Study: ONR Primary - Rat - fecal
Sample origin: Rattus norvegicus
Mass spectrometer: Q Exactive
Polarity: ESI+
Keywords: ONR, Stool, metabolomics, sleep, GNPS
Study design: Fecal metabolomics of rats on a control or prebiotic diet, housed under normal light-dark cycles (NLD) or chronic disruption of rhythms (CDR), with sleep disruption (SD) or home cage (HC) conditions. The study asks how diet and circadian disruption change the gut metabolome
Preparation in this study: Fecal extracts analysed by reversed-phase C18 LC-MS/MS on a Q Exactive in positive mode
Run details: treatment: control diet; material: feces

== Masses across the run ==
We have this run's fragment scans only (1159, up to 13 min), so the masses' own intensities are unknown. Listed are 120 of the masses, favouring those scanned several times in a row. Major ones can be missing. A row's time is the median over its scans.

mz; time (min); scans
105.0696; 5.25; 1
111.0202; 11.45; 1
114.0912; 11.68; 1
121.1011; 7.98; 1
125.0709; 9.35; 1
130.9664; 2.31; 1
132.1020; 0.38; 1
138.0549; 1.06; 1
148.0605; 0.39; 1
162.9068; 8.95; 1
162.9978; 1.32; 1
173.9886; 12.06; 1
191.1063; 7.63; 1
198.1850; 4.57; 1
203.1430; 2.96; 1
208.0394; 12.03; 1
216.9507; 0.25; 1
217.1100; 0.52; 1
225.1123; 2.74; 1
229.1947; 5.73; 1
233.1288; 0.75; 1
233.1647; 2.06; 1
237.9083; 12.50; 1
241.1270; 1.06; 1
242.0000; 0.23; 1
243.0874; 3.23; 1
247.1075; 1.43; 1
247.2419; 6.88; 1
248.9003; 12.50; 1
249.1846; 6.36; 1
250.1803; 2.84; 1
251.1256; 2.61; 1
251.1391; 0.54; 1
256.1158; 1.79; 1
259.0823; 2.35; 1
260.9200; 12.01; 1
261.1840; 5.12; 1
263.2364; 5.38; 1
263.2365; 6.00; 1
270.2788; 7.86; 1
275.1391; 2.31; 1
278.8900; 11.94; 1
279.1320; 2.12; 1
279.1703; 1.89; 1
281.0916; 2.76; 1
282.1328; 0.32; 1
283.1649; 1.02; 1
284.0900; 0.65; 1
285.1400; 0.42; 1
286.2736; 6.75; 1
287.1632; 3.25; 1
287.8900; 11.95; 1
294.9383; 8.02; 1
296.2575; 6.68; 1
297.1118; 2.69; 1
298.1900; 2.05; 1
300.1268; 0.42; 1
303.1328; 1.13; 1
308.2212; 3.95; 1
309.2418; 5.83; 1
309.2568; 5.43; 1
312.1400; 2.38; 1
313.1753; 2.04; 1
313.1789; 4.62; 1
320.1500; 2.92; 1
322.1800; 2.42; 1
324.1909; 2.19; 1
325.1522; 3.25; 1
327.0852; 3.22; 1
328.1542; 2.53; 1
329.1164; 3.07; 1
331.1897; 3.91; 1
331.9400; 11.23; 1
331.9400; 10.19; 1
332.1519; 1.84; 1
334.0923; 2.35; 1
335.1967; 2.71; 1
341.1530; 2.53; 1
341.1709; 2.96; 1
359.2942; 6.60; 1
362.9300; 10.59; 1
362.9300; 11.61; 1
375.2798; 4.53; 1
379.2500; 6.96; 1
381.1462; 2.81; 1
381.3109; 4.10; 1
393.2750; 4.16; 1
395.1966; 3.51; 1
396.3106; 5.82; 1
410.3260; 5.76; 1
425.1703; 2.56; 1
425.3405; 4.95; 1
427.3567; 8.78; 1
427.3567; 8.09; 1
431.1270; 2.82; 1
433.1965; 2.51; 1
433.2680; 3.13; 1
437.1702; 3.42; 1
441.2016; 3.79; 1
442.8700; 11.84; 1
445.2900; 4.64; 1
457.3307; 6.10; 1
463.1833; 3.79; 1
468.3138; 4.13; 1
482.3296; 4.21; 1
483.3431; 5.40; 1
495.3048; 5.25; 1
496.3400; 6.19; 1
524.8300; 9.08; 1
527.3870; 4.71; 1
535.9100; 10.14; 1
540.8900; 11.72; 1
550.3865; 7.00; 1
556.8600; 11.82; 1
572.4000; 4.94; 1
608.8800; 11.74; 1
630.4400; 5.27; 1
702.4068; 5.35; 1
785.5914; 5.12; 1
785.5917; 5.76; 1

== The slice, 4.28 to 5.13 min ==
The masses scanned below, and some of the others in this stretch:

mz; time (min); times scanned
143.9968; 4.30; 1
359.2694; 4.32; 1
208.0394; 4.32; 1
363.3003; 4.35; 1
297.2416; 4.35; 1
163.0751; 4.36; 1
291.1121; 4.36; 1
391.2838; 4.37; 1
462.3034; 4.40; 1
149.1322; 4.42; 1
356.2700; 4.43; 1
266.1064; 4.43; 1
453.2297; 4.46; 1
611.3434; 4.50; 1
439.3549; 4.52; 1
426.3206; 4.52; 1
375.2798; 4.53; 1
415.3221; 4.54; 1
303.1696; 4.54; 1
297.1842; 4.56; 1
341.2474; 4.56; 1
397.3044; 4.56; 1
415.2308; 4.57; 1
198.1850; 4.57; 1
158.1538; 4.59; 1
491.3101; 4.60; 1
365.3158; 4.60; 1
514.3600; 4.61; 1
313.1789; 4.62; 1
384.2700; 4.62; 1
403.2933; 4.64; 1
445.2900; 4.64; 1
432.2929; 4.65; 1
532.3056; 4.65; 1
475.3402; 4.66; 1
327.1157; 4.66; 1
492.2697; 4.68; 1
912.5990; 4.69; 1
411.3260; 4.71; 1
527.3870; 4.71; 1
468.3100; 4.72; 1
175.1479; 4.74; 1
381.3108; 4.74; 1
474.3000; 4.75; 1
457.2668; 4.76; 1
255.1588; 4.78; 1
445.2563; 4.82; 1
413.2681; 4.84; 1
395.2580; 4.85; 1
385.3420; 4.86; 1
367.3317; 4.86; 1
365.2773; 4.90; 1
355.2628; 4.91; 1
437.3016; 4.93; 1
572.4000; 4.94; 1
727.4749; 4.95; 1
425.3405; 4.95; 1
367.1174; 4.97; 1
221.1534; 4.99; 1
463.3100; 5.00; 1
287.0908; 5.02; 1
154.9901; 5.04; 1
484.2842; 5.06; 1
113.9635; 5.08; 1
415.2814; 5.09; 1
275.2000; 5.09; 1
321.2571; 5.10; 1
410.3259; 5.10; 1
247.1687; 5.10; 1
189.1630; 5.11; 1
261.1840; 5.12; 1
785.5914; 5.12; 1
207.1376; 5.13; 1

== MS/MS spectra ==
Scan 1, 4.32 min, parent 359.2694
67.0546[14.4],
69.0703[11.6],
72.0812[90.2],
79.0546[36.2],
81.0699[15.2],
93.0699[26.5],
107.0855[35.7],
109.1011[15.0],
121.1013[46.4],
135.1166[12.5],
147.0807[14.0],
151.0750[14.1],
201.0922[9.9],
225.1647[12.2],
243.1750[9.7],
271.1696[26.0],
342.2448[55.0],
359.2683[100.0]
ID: Tentative composition C22H35N2O2+. Confidence 0.76.
Fragment ions:
67.0546: C5H7+
69.0703: C5H9+
72.0812: C4H10N+
79.0546: C6H7+
81.0699: C6H9+
93.0699: C7H9+
107.0855: C8H11+
109.1011: C8H13+
121.1013: C9H13+
135.1166: C10H15+
147.0807: C10H11O+
151.0750: C9H11O2+
201.0922: C13H13O2+
225.1647: C17H21+
243.1750: C17H23O+
271.1696: C18H23O2+ (loss of C4H12N2)
342.2448: C22H32NO2+ (loss of NH3)
359.2683: C22H35N2O2+ precursor

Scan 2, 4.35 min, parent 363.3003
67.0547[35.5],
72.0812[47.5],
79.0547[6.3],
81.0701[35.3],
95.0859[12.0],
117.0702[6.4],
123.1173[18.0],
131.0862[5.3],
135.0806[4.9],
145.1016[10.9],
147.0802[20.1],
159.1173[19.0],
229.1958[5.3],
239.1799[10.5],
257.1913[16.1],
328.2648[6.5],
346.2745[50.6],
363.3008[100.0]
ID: C22H39N2O2+; most likely C22H38N2O2 as [M+H]+. No structure assigned. Confidence 0.77.
Fragment ions:
67.0547: C5H7+
72.0812: C4H10N+
79.0547: C6H7+
81.0701: C6H9+
95.0859: C7H11+
117.0702: C9H9+
123.1173: C9H15+
131.0862: C10H11+
135.0806: C9H11O+
145.1016: C11H13+
147.0802: C10H11O+
159.1173: C12H15+
229.1958: C17H25+
328.2648: C22H34NO+ (loss of H2O + NH3)
346.2745: C22H36NO2+ (loss of NH3)
363.3008: C22H39N2O2+ precursor

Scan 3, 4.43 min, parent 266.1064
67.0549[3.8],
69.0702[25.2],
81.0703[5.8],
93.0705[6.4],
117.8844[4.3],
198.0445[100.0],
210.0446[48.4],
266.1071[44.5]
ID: C11H16N5OS+; most likely C11H15N5OS as [M+H]+. No structure assigned. Confidence 0.96.
Ranked candidates for C11H15N5OS [M+H]+:
CSc1nc(NCC=C(C)C)c2[nH]c(=O)[nH]c2n1 (in silico) 14%
none of these 86%
Fragment ions:
69.0702: C5H9+
81.0703: C6H9+
93.0705: C7H9+
198.0445: C6H8N5OS+ (loss of C5H8)
210.0446: C7H8N5OS+ (loss of C4H8)
266.1071: C11H16N5OS+ precursor

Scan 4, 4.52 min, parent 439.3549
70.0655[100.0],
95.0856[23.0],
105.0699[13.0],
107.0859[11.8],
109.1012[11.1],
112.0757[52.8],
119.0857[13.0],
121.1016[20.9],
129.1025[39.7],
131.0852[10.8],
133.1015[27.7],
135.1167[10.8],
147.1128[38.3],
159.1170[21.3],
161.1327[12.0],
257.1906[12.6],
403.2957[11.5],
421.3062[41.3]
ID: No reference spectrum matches. Formula: undetermined. By mass alone: 161.1327 C12H17+, 159.1170 C12H15+, 147.1128 C6H15N2O2+, 135.1167 C10H15+, 133.1015 C10H13+, 131.0852 C10H11+, 129.1025 C6H13N2O+, 121.1016 C9H13+, 119.0857 C9H11+, 109.1012 C8H13+, 107.0859 C8H11+, 105.0699 C8H9+, 95.0856 C7H11+, 70.0655 C4H8N+. Commonly read as 70.0655 (proline immonium), though other structures fit.

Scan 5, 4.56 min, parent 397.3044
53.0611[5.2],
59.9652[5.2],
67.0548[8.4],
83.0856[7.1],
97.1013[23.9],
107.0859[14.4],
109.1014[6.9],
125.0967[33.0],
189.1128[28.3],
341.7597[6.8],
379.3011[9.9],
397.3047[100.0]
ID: Tentative composition C22H41N2O4+. A better scan would help confirm this. Confidence 0.78.
Fragment ions:
67.0548: C5H7+
83.0856: C6H11+
97.1013: C7H13+
107.0859: C8H11+
109.1014: C8H13+
125.0967: C8H13O+
189.1128: C9H17O4+
397.3047: C22H41N2O4+ precursor

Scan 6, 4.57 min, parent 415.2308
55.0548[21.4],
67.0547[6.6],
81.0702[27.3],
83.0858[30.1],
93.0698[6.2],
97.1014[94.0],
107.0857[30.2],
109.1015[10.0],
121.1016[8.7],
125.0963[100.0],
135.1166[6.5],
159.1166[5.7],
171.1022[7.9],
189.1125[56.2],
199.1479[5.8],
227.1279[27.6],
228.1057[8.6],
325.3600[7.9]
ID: Composition C21H35O8+; not identified further. Confidence 0.94.
Fragment ions:
55.0548: C4H7+
67.0547: C5H7+
81.0702: C6H9+
83.0858: C6H11+
93.0698: C7H9+
97.1014: C7H13+
107.0857: C8H11+
109.1015: C8H13+
121.1016: C9H13+
125.0963: C8H13O+
135.1166: C10H15+
159.1166: C12H15+
171.1022: C9H15O3+
189.1125: C9H17O4+
199.1479: C15H19+
227.1279: C12H19O4+

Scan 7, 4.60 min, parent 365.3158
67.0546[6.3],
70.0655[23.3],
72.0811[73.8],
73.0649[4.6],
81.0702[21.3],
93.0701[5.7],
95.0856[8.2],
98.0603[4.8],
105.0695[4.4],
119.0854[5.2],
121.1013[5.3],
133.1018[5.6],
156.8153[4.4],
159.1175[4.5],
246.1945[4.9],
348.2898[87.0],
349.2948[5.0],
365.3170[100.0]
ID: Composition C22H41N2O2+; not identified further. Confidence 0.99.
Fragment ions:
67.0546: C5H7+
70.0655: C4H8N+
72.0811: C4H10N+
73.0649: C4H9O+
81.0702: C6H9+
93.0701: C7H9+
95.0856: C7H11+
98.0603: C5H8NO+
105.0695: C8H9+
119.0854: C9H11+
121.1013: C9H13+
133.1018: C10H13+
159.1175: C12H15+
348.2898: C22H38NO2+ (loss of NH3)
365.3170: C22H41N2O2+ precursor

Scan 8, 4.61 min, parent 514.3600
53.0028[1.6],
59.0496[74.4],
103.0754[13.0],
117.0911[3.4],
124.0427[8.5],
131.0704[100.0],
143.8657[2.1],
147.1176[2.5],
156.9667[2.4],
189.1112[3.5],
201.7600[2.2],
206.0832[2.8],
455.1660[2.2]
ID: C24H52NO10+; most likely C24H48O10 as [M+NH4]+. No structure assigned. Confidence 0.98.
Ranked candidates for C24H48O10 [M+NH4]+:
CC(O)COC(C)COC(C)COC(C)COC(C)COC(C)COC(C)COC(C)C(=O)O (in silico) 16%
CC(O)COC(C)COC(C)COC(C)C(=O)OC(C)COC(C)COC(C)COC(C)CO 8%
CC(O)COC(C)COC(C)COC(C)COC(C)COC(C)COC(C)COCCC(=O)O 4%
none of these 72%
Fragment ions:
59.0496: C3H7O+
103.0754: C5H11O2+
131.0704: C6H11O3+

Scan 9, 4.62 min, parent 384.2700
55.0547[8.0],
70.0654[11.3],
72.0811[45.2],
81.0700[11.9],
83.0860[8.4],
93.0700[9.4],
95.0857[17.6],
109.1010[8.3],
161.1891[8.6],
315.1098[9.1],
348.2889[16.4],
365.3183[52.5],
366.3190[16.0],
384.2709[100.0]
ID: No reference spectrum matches. Formula: undetermined. By mass alone: 109.1010 C8H13+, 95.0857 C7H11+, 93.0700 C7H9+, 83.0860 C6H11+, 81.0700 C6H9+, 72.0811 C4H10N+, 70.0654 C4H8N+, 55.0547 C4H7+. Commonly read as 70.0654 (proline immonium), though other structures fit.

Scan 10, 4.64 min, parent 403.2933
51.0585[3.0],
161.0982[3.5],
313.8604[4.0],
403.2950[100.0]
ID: Composition C22H40N2NaO3+; not identified further. This ion alone may not settle the call.

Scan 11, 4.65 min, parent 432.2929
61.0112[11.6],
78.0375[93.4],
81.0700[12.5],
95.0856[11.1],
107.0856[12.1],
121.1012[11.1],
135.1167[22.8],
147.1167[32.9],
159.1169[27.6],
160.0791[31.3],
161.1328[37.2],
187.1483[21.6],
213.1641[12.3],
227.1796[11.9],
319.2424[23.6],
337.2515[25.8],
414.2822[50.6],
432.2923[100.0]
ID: Tentative composition C26H42NO2S+. Confidence 0.84. Likely class: Steroids and steroid derivatives.
Fragment ions:
61.0112: C2H5S+
78.0375: C2H8NS+
81.0700: C6H9+
95.0856: C7H11+
107.0856: C8H11+
121.1012: C9H13+
135.1167: C10H15+
147.1167: C11H15+
159.1169: C12H15+
160.0791: C7H14NOS+
161.1328: C12H17+
187.1483: C14H19+
213.1641: C16H21+
227.1796: C17H23+
319.2424: C24H31+
337.2515: C24H33O+
414.2822: C26H40NOS+ (loss of H2O)
432.2923: C26H42NO2S+ precursor

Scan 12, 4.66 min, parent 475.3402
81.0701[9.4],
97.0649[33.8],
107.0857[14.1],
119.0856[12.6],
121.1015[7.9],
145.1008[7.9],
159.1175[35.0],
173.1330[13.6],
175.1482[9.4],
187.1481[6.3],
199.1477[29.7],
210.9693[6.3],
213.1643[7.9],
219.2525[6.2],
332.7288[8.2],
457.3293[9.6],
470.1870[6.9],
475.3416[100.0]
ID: Tentative composition C29H47O5+. Confidence 0.70.
Fragment ions:
81.0701: C6H9+
97.0649: C6H9O+
107.0857: C8H11+
119.0856: C9H11+
121.1015: C9H13+
145.1008: C11H13+
159.1175: C12H15+
173.1330: C13H17+
175.1482: C13H19+
187.1481: C14H19+
199.1477: C15H19+
213.1643: C16H21+
457.3293: C29H45O4+ (loss of H2O)
475.3416: C29H47O5+ precursor

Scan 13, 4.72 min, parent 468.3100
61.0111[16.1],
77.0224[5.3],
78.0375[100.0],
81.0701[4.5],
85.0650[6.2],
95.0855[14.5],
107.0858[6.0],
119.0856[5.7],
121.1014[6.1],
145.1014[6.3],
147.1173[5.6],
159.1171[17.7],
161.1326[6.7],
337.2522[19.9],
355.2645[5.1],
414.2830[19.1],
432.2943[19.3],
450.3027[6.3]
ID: Tentative composition C29H42NO4+. This ion alone may not settle the call. Much of the strong signal is not assigned to this ion.

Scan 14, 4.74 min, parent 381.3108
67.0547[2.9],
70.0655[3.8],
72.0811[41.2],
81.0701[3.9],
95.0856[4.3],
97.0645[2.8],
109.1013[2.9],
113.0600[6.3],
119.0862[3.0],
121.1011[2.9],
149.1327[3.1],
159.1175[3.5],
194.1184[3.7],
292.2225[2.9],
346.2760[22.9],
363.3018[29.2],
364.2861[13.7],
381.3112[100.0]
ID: Composition C22H41N2O3+; not identified further. Confidence 0.99.
Fragment ions:
67.0547: C5H7+
70.0655: C4H8N+
72.0811: C4H10N+
81.0701: C6H9+
95.0856: C7H11+
97.0645: C6H9O+
109.1013: C8H13+
113.0600: C6H9O2+
119.0862: C9H11+
121.1011: C9H13+
149.1327: C11H17+
159.1175: C12H15+
194.1184: C11H16NO2+
346.2760: C22H36NO2+ (loss of H2O + NH3)
363.3018: C22H39N2O2+ (loss of H2O)
364.2861: C22H38NO3+ (loss of NH3)
381.3112: C22H41N2O3+ precursor

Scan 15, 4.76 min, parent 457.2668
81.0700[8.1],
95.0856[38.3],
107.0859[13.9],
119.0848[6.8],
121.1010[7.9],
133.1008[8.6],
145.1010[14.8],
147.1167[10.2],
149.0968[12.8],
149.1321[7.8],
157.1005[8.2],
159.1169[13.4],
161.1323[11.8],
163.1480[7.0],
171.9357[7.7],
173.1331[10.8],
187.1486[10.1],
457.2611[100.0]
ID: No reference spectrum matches. Formula: undetermined. By mass alone: 173.1331 C13H17+, 163.1480 C12H19+, 161.1323 C12H17+, 159.1169 C12H15+, 157.1005 C12H13+, 149.1321 C11H17+, 149.0968 C10H13O+, 147.1167 C11H15+, 145.1010 C11H13+, 133.1008 C10H13+, 121.1010 C9H13+, 119.0848 C9H11+, 107.0859 C8H11+, 95.0856 C7H11+, 81.0700 C6H9+.

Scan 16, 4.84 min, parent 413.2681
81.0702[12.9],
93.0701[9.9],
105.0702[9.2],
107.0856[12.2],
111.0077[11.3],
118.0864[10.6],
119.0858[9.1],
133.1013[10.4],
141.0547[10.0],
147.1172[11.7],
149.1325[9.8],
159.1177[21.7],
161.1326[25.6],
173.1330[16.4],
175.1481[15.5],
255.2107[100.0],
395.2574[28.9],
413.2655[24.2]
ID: Composition C26H37O4+; not identified further. Confidence 0.97.
Fragment ions:
81.0702: C6H9+
93.0701: C7H9+
105.0702: C8H9+
107.0856: C8H11+
111.0077: C5H3O3+
119.0858: C9H11+
133.1013: C10H13+
141.0547: C7H9O3+
147.1172: C11H15+
149.1325: C11H17+
159.1177: C12H15+
161.1326: C12H17+
173.1330: C13H17+
175.1481: C13H19+
255.2107: C19H27+
395.2574: C26H35O3+ (loss of H2O)
413.2655: C26H37O4+ precursor

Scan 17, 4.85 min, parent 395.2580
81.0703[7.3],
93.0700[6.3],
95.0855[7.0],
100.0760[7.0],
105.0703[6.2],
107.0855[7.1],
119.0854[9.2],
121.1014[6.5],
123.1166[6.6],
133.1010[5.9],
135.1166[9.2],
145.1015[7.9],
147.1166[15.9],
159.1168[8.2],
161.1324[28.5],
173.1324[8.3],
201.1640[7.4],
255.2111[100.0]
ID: Composition C26H35O3+; not identified further. This ion alone may not settle the call. Confidence 0.94.
Fragment ions:
81.0703: C6H9+
93.0700: C7H9+
95.0855: C7H11+
105.0703: C8H9+
107.0855: C8H11+
119.0854: C9H11+
121.1014: C9H13+
123.1166: C9H15+
133.1010: C10H13+
135.1166: C10H15+
145.1015: C11H13+
147.1166: C11H15+
159.1168: C12H15+
161.1324: C12H17+
173.1324: C13H17+
201.1640: C15H21+
255.2111: C19H27+

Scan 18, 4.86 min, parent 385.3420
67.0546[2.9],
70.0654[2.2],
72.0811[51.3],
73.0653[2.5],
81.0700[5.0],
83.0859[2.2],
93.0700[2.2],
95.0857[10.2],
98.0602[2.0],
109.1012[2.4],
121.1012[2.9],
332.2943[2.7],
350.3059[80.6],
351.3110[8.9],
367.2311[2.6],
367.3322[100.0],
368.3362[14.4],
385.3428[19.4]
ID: C22H45N2O3+; most likely C22H44N2O3 as [M+H]+. No structure assigned. Confidence 0.98.
Fragment ions:
72.0811: C4H10N+
81.0700: C6H9+
95.0857: C7H11+
350.3059: C22H40NO2+ (loss of H2O + NH3)
367.3322: C22H43N2O2+ (loss of H2O)
385.3428: C22H45N2O3+ precursor

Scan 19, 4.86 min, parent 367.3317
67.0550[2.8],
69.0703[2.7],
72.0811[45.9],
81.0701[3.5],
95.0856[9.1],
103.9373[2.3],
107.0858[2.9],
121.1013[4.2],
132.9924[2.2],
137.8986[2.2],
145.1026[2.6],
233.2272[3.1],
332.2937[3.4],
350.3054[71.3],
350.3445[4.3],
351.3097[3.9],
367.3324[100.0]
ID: Elutes with scan 18, and the two masses fit one molecule, C22H44N2O3, as [M+H]+ there and [M+H-H2O]+ here. So this ion is probably C22H43N2O2+.
Fragment ions:
72.0811: C4H10N+
81.0701: C6H9+
95.0856: C7H11+
107.0858: C8H11+
121.1013: C9H13+
233.2272: C17H29+
332.2937: C22H38NO+ (loss of H2O + NH3)
350.3054: C22H40NO2+ (loss of NH3)
367.3324: C22H43N2O2+ precursor

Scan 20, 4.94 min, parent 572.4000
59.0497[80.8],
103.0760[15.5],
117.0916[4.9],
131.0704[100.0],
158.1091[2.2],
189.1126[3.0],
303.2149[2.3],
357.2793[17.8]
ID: C27H58NO11+; most likely C27H54O11 as [M+NH4]+. No structure assigned. Confidence 0.98.
Ranked candidates for C27H54O11 [M+NH4]+:
CC(O)COC(C)COC(C)COC(C)COC(C)COC(C)COC(C)COC(C)COC(C)C(=O)O (in silico) 10%
CC(O)COC(C)COC(C)COC(C)C(=O)OC(C)COC(C)COC(C)COC(C)COC(C)CO 8%
CC(O)COC(C)COC(C)COC(C)COC(C)COC(C)COC(C)COC(C)COCCC(=O)O 7%
none of these 75%
Fragment ions:
59.0497: C3H7O+
103.0760: C5H11O2+
117.0916: C6H13O2+
131.0704: C6H11O3+

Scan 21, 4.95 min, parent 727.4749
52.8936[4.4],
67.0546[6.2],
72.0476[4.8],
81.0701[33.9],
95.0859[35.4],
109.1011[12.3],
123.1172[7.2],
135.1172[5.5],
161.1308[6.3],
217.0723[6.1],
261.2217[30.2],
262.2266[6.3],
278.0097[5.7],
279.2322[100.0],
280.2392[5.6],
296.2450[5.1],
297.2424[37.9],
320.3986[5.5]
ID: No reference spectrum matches. Formula: undetermined. By mass alone: 135.1172 C10H15+, 123.1172 C9H15+, 109.1011 C8H13+, 95.0859 C7H11+, 81.0701 C6H9+, 67.0546 C5H7+.

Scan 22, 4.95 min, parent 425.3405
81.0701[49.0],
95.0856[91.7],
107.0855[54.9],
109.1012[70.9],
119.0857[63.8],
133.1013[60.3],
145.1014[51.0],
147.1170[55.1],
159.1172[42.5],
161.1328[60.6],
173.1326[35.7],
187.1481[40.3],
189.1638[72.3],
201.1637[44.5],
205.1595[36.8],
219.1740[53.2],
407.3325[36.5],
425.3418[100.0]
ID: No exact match. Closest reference: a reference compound, CC(=CCCC(C)C1CCC2(C)C3=CCC4C(C)(C)C(=O)CCC4(C)C3CCC12C)C(=O)O ([M+H]+ 455.3520), shifted by -30.0106 (-CH2O). So [M+H]+ of C29H44O2. The link is tentative.
Fragment ions:
81.0701: C6H9+
95.0856: C7H11+
107.0855: C8H11+
109.1012: C8H13+
119.0857: C9H11+
133.1013: C10H13+
145.1014: C11H13+
147.1170: C11H15+
159.1172: C12H15+
161.1328: C12H17+
173.1326: C13H17+
187.1481: C14H19+
189.1638: C14H21+
201.1637: C15H21+
205.1595: C14H21O+
219.1740: C15H23O+
407.3325: C29H43O+ (loss of H2O)
425.3418: C29H45O2+ precursor

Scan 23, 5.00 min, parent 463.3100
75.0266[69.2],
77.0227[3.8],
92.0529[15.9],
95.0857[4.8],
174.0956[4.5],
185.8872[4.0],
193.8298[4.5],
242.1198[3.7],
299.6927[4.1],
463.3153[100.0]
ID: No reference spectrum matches. Tentative formulas, best first: C25H43N4O2S+, score 0.09. By mass alone: 95.0857 C7H11+, 77.0227 C2H5O3+.

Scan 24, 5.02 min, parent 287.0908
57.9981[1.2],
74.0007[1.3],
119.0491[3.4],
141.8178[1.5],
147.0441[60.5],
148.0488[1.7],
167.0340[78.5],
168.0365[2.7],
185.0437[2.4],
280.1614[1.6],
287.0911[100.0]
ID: [M+H]+ of C16H14O5, probably Sakuranetin, COc1cc(O)c2c(c1)OC(c1ccc(O)cc1)CC2=O. Confidence 0.74. Likely class: Flavonoids.
Ranked candidates for C16H14O5 [M+H]+:
Sakuranetin, COc1cc(O)c2c(c1)OC(c1ccc(O)cc1)CC2=O 74%
none of these 26%
Fragment ions:
119.0491: C8H7O+
147.0441: C9H7O2+
167.0340: C8H7O4+
287.0911: C16H15O5+ precursor

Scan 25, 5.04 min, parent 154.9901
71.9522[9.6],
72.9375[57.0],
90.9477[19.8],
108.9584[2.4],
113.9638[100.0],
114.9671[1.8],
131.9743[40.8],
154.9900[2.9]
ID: Reads as inorganic or metal-containing ion. Confidence 0.80.

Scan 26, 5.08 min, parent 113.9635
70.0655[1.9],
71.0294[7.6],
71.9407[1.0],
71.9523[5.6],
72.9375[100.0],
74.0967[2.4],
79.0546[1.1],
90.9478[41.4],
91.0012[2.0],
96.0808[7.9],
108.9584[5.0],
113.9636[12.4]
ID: Reads as iron adduct ion (FeC2H4NO+). Confidence 0.97.

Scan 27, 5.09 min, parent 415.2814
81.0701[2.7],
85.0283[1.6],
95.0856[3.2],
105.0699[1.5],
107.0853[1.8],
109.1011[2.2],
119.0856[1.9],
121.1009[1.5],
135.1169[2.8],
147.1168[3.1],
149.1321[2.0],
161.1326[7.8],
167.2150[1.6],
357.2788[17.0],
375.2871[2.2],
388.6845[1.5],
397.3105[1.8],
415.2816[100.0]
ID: C24H40NaO4+; most likely C24H40O4 as [M+Na]+. No structure assigned. Confidence 1.00.
Ranked candidates for C24H40O4 [M+Na]+:
Deoxycholic acid, CC(CCC(=O)O)C1CCC2C3CCC4CC(O)CCC4(C)C3CC(O)C12C 20%
Avideoxycholic acid, CC(CCC(=O)O)C1C(O)CC2C3CCC4CC(O)CCC4(C)C3CCC21C 10%
CC(CCC(=O)O)C1CCC2C3CCC4CC(O)CCC4(C)C3C(O)CC12C 9%
11beta,12beta-Dihydroxy-5beta-cholan-24-oic Acid, CC(CCC(=O)O)C1CCC2C3CCC4CCCCC4(C)C3C(O)C(O)C12C 9%
Hyodeoxycholic acid, CC(CCC(=O)O)C1CCC2C3CC(O)C4CC(O)CCC4(C)C3CCC12C 9%
none of these 43%
Fragment ions:
81.0701: C6H9+
85.0283: C4H5O2+
95.0856: C7H11+
105.0699: C8H9+
107.0853: C8H11+
109.1011: C8H13+
119.0856: C9H11+
121.1009: C9H13+
135.1169: C10H15+
147.1168: C11H15+
149.1321: C11H17+
161.1326: C12H17+
415.2816: C24H40NaO4+ precursor

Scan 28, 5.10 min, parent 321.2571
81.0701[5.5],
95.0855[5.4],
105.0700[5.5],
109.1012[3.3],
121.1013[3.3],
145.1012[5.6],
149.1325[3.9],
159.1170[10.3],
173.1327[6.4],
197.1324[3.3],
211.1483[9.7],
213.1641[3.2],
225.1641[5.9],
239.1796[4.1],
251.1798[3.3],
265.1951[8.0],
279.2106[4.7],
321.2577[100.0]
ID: Tentative composition C24H33+. A better scan would help confirm this. Confidence 0.85.
Ranked candidates for C24H36O2 [M+H-2H2O]+:
CC12CCC(O)CC1=CC(O)C1C2CCC2(C)C(C3=CCCC3)CCC12 26%
CC#CC(C)(O)C1CCC2C3CC=C4CC(O)CCC4(C)C3CCC21C 5%
CC12CCC(C3=CCCC3)CC1=CC(O)C1C2CCC2(C)C(O)CCC12 5%
C=CCC1(O)CC2C3CC=C4CC(O)CCC4(C)C3CCC2(C)C1=CC 3%
none of these 61%
Fragment ions:
81.0701: C6H9+
95.0855: C7H11+
105.0700: C8H9+
109.1012: C8H13+
121.1013: C9H13+
145.1012: C11H13+
149.1325: C11H17+
159.1170: C12H15+
173.1327: C13H17+
197.1324: C15H17+
211.1483: C16H19+
213.1641: C16H21+
225.1641: C17H21+ (loss of C7H12)
239.1796: C18H23+ (loss of C6H10)
251.1798: C19H23+ (loss of C5H10)
265.1951: C20H25+ (loss of C4H8)
279.2106: C21H27+ (loss of C3H6)
321.2577: C24H33+ precursor

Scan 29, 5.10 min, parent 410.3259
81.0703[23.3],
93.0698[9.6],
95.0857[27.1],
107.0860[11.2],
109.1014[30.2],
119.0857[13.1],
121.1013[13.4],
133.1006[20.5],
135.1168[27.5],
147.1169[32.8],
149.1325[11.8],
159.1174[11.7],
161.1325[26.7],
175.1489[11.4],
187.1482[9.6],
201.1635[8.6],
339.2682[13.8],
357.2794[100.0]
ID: Appears at about the same time as scan 27, and together they fit one molecule, C24H40O4, as [M+Na]+ there and [M+NH4]+ here. C24H40O4, [M+NH4]+: ChenoDeoxyCholic acid or an isomer (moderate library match). C12(C)CCC(O)CC1CC(O)C1C2CCC2(C)C(C(C)CCC(=O)O)CCC12 The isomer Deoxycholic acid (CC(CCC(=O)O)C1CCC2C3CCC4CC(O)CCC4(C)C3CC(O)C12C) fits about as well.
Fragment ions:
81.0703: C6H9+
93.0698: C7H9+
95.0857: C7H11+
107.0860: C8H11+
109.1014: C8H13+
119.0857: C9H11+
121.1013: C9H13+
133.1006: C10H13+
135.1168: C10H15+
147.1169: C11H15+
149.1325: C11H17+
159.1174: C12H15+
161.1325: C12H17+
175.1489: C13H19+
201.1635: C15H21+
339.2682: C24H35O+
357.2794: C24H37O2+ (loss of 2 H2O + NH3)

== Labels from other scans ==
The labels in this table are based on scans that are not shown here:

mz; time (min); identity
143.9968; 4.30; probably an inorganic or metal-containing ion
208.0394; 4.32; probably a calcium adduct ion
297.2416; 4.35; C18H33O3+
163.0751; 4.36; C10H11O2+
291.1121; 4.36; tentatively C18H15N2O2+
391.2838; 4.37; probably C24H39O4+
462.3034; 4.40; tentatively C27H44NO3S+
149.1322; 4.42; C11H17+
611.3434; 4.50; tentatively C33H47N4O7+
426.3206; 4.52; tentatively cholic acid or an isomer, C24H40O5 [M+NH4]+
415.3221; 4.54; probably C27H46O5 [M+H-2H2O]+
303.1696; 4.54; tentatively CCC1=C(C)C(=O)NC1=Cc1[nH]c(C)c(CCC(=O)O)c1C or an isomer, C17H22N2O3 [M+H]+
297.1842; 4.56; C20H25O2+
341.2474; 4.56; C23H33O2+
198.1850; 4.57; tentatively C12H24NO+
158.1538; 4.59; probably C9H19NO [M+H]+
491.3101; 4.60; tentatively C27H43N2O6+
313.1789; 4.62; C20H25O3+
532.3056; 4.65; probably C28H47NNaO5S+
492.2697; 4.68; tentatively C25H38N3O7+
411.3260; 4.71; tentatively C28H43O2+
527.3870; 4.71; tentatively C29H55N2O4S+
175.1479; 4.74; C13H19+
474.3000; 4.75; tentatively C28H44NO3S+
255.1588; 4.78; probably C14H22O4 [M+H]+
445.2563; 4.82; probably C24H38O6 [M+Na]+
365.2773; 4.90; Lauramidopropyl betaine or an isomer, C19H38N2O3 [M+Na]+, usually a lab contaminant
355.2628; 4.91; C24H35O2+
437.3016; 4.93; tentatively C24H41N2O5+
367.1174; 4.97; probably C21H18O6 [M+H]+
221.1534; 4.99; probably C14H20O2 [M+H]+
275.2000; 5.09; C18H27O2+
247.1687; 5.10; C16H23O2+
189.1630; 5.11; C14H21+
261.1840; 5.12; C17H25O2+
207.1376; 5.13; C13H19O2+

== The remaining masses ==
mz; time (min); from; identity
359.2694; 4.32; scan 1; tentatively C22H35N2O2+
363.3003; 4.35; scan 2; probably C22H38N2O2 [M+H]+
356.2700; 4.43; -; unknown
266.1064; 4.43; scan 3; probably C11H15N5OS [M+H]+
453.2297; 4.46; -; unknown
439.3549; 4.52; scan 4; unknown
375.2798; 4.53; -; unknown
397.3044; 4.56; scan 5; tentatively C22H41N2O4+
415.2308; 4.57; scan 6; C21H35O8+
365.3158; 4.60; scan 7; C22H41N2O2+
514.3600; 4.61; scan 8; probably C24H48O10 [M+NH4]+
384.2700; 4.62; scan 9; unknown
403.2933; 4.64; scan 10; probably C22H40N2NaO3+
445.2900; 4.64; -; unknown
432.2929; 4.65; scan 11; tentatively C26H42NO2S+
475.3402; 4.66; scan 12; tentatively C29H47O5+
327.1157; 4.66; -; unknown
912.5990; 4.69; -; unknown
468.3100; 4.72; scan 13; tentatively C29H42NO4+ (the spectrum may be mixed)
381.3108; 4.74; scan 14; C22H41N2O3+
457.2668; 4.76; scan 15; unknown
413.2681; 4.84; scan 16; C26H37O4+
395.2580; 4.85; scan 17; probably C26H35O3+
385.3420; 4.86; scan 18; probably C22H44N2O3 [M+H]+
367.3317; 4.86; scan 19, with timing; probably [M+H-H2O]+ of the molecule that gives 385.3420 (C22H44N2O3)
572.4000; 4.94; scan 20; probably C27H54O11 [M+NH4]+
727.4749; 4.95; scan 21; unknown
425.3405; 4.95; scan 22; probably C29H44O2 [M+H]+
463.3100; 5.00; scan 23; unknown
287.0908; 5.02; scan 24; likely Sakuranetin, C16H14O5 [M+H]+
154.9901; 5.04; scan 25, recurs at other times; probably an inorganic or metal-containing ion (perhaps background, or a peak's tail)
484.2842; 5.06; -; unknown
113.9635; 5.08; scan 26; probably an iron adduct ion
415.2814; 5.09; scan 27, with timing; probably [M+Na]+ of the molecule that gives 410.3259 (tentatively ChenoDeoxyCholic acid or an isomer)
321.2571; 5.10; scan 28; tentatively C24H33+
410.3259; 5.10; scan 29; tentatively ChenoDeoxyCholic acid or an isomer, C24H40O4 [M+NH4]+
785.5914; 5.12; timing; probably [2M+H]+ of the molecule that gives 410.3259 (tentatively ChenoDeoxyCholic acid or an isomer)

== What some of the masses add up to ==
- At 4.86 min, 2 masses probably come from one molecule, C22H44N2O3: 385.3420 [M+H]+ and 367.3317 [M+H-H2O]+.
- At 5.10 min, 3 masses probably come from one molecule, tentatively ChenoDeoxyCholic acid or an isomer (C24H40O4): 410.3259 [M+NH4]+, 415.2814 [M+Na]+ and 785.5914 [2M+H]+.